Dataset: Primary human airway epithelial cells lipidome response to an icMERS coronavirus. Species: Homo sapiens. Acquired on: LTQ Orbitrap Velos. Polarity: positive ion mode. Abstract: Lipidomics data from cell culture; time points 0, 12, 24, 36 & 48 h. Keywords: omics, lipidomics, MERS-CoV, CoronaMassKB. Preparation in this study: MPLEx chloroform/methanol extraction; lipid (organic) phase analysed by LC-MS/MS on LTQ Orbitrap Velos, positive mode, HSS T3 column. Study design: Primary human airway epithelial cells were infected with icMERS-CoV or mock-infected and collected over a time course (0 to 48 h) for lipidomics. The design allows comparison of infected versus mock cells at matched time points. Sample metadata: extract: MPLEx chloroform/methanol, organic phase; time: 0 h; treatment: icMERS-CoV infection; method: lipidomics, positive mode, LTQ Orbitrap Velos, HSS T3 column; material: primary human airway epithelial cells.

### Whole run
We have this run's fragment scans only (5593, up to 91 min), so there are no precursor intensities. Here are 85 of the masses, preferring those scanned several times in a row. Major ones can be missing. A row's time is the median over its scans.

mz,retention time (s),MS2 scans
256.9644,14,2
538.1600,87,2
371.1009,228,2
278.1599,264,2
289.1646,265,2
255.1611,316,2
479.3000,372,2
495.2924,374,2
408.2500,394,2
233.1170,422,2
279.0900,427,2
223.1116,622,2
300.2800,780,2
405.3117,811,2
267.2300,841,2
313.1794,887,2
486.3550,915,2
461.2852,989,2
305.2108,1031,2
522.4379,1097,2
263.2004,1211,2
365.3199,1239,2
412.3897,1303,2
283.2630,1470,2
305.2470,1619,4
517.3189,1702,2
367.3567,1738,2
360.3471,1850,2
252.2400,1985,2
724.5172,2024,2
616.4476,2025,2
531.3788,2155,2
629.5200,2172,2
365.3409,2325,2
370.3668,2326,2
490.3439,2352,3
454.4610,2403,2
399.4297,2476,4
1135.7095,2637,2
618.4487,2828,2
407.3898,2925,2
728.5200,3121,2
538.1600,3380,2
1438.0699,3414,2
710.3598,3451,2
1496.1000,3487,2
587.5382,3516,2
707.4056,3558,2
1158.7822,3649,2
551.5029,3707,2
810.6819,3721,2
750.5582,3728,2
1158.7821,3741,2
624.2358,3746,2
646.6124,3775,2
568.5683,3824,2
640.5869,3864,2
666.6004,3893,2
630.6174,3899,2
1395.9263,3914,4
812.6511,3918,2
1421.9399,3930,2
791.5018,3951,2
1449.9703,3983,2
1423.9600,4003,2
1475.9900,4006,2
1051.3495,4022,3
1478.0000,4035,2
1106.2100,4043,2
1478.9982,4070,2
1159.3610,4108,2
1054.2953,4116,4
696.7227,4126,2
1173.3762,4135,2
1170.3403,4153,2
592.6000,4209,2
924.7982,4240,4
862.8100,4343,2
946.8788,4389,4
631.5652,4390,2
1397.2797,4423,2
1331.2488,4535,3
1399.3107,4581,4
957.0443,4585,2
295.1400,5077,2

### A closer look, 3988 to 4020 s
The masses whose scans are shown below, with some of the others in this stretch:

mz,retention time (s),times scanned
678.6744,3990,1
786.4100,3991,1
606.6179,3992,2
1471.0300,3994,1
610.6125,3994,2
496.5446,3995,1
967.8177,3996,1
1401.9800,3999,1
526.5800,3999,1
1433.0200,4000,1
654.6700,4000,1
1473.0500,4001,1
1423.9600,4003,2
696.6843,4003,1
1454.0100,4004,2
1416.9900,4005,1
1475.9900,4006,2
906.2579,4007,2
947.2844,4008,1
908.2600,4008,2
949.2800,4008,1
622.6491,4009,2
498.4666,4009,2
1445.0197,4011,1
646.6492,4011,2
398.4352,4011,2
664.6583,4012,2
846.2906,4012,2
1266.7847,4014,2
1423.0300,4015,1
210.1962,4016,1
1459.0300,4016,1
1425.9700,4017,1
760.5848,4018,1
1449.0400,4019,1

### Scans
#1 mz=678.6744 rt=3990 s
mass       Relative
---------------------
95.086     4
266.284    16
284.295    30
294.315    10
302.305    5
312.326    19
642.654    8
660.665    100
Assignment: Likely formula C44H87NO3 ([M+H]+, ion C44H88NO3+). Confidence 0.99. Class: Sphingolipids.
Peak formulas, by exact mass:
  660.665: C44H86NO2+
  642.654: C44H84NO+
  312.326: C20H42NO+
  302.305: C18H40NO2+
  294.315: C20H40N+
  284.295: C18H38NO+
  266.284: C18H36N+
  95.086: C7H11+

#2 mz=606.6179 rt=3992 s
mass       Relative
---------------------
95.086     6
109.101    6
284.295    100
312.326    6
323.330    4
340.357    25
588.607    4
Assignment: Best ion formula, uncertain: C40H80NO2+. Confidence 0.80.
Peak formulas, by exact mass:
  588.607: C40H78NO+
  340.357: C22H46NO+
  323.330: C22H43O+
  312.326: C20H42NO+
  284.295: C18H38NO+
  109.101: C8H13+
  95.086: C7H11+

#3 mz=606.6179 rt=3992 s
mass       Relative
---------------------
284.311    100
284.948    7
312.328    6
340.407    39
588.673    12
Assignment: Best ion formula, uncertain: C40H80NO2+. A better scan would help confirm this. Some main peaks are unassigned, so the spectrum may be mixed.

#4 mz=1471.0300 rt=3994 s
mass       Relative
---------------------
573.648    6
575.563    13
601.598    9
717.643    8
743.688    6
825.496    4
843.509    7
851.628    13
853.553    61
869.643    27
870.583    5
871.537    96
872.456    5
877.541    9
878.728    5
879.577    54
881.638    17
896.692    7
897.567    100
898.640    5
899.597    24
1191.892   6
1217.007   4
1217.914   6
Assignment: Best ion formula, uncertain: C81H150NO17P2+. This ion alone may not settle the call. Some main peaks are unassigned, so the spectrum may be mixed.

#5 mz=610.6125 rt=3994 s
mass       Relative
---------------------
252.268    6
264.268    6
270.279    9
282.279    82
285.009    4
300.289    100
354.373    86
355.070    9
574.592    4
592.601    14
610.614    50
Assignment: Lipid Cer 39:0;O2 (C39H79NO3, [M+H]+); chains and positions are not fixed. Confidence 0.93.
Peak formulas, by exact mass:
  610.614: C39H80NO3+ (precursor)
  592.601: C39H78NO2+
  574.592: C39H76NO+
  354.373: C23H48NO+
  300.289: C18H38NO2+
  282.279: C18H36NO+
  270.279: C17H36NO+
  264.268: C18H34N+
  252.268: C17H34N+

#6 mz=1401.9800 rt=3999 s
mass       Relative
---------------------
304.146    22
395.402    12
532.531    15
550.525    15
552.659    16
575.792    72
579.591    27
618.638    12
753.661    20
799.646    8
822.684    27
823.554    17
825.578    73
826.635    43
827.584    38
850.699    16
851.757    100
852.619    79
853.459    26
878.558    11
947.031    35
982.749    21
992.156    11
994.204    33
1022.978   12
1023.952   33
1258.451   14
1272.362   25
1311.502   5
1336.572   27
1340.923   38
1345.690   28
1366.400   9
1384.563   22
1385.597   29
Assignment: Best ion formula, uncertain: C77H143O17P2+. This ion alone may not settle the call. Some main peaks are unassigned, so the spectrum may be mixed.

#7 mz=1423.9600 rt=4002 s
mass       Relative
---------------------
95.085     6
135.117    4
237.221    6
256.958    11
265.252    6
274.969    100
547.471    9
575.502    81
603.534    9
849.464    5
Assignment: A weak lead: CL 68:4, C77H142O17P2, [M+Na]+. Confidence 0.53.
Peak formulas, by exact mass:
  274.969: C3H10NaO9P2+
  265.252: C18H33O+
  256.958: C3H8NaO8P2+
  237.221: C16H29O+
  135.117: C10H15+
  95.085: C7H11+

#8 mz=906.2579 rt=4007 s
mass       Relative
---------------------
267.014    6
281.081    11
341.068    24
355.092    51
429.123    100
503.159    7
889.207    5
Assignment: Likely siloxane background ion. A better scan would help confirm this. Confidence 0.93.

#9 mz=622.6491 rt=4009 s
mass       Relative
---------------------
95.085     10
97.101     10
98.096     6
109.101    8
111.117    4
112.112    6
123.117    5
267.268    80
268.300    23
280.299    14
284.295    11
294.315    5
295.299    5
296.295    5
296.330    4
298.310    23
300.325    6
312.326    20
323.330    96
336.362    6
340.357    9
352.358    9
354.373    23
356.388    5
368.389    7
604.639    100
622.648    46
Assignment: Likely formula C41H83NO2 ([M+H]+, ion C41H84NO2+). Confidence 0.86.
Peak formulas, by exact mass:
  622.648: C41H84NO2+ (precursor)
  604.639: C41H82NO+
  368.389: C24H50NO+
  356.388: C23H50NO+
  354.373: C23H48NO+
  352.358: C23H46NO+
  340.357: C22H46NO+
  336.362: C23H46N+
  323.330: C22H43O+
  312.326: C20H42NO+
  300.325: C19H42NO+
  298.310: C19H40NO+
  296.330: C20H42N+
  296.295: C19H38NO+
  295.299: C20H39O+
  294.315: C20H40N+
  284.295: C18H38NO+
  280.299: C19H38N+
  268.300: C18H38N+
  267.268: C18H35O+
  123.117: C9H15+
  112.112: C7H14N+
  111.117: C8H15+
  109.101: C8H13+
  98.096: C6H12N+
  97.101: C7H13+
  95.085: C7H11+

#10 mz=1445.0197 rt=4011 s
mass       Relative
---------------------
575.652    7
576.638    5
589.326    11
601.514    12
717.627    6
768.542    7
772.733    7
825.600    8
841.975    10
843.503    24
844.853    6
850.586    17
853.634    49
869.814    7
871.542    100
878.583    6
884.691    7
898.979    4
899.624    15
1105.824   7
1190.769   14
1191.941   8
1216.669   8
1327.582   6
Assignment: Best ion formula, uncertain: C79H148NO17P2+. Some main peaks are unassigned, so the spectrum may be mixed.

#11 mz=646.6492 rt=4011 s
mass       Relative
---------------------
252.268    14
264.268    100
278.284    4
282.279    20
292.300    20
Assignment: Best ion formula, uncertain: C43H84NO2+. Confidence 0.73.
Peak formulas, by exact mass:
  292.300: C20H38N+
  282.279: C18H36NO+
  278.284: C19H36N+
  264.268: C18H34N+
  252.268: C17H34N+

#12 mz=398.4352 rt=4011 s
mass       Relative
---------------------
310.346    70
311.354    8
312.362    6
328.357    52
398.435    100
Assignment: The ion is C26H56NO+. Confidence 0.99.
Peak formulas, by exact mass:
  398.435: C26H56NO+ (precursor)
  328.357: C21H46NO+
  312.362: C21H46N+
  310.346: C21H44N+

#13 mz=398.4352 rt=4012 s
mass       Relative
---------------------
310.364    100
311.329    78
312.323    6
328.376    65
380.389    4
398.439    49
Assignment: The ion is C26H56NO+. A better scan would help confirm this. Some main peaks are unassigned, so the spectrum may be mixed.

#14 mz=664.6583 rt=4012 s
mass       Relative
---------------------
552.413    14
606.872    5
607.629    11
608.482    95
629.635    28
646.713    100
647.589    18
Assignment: Best ion formula, uncertain: C43H86NO3+. This ion alone may not settle the call. Some main peaks are unassigned, so the spectrum may be mixed.

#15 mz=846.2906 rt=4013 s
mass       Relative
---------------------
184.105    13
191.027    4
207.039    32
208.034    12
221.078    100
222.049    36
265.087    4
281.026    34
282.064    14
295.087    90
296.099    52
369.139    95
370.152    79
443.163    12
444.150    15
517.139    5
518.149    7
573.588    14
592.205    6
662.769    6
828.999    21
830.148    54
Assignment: Likely siloxane background ion. A better scan would help confirm this. Confidence 0.93.

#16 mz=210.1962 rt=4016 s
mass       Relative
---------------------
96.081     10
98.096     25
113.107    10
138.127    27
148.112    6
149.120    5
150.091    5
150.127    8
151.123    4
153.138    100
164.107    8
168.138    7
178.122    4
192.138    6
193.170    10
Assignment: Likely formula C12H23N3 ([M+H]+, ion C12H24N3+). Confidence 0.85.
Peak formulas, by exact mass:
  193.170: C12H21N2+
  153.138: C9H17N2+
  151.123: C9H15N2+
  150.127: C10H16N+
  138.127: C9H16N+
  113.107: C6H13N2+
  98.096: C6H12N+
  96.081: C6H10N+

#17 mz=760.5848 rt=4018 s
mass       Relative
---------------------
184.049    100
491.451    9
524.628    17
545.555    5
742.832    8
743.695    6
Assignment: Best ion formula, uncertain: C42H83NO8P+. Confidence 0.60.

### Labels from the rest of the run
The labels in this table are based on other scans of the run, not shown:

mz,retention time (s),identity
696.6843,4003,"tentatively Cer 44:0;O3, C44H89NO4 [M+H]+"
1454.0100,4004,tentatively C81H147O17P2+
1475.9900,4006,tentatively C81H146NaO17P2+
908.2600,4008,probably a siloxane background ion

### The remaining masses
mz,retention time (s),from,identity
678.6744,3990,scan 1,probably C44H87NO3 [M+H]+
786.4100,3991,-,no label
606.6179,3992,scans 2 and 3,tentatively C40H80NO2+
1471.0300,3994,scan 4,tentatively C81H150NO17P2+ (the spectrum may be mixed)
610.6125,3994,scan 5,"Cer 39:0;O2, C39H79NO3 [M+H]+"
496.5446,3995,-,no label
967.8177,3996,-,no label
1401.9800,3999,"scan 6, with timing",probably [M+H]+ of the molecule that gives 1423.9600 (tentatively CL 68:4)
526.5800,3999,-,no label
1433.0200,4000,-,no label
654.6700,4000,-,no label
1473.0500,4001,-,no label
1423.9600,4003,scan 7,"tentatively CL 68:4, C77H142O17P2 [M+Na]+"
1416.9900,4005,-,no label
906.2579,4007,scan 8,probably a siloxane background ion
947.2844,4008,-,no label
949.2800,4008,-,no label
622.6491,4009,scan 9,probably C41H83NO2 [M+H]+
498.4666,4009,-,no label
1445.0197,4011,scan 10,tentatively C79H148NO17P2+ (the spectrum may be mixed)
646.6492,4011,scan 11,tentatively C43H84NO2+
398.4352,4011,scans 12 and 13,C26H56NO+
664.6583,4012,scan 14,tentatively C43H86NO3+ (the spectrum may be mixed)
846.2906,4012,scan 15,probably a siloxane background ion
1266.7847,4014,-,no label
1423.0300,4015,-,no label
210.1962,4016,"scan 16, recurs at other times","probably C12H23N3 [M+H]+ (perhaps background, or a peak's tail)"
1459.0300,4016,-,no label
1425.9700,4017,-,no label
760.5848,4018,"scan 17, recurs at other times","tentatively C42H83NO8P+ (perhaps background, or a peak's tail)"
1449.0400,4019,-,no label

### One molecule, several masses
- At 4003 s, 2 masses probably come from one molecule, tentatively CL 68:4 (C77H142O17P2): 1423.9600 [M+Na]+ and 1401.9800 [M+H]+.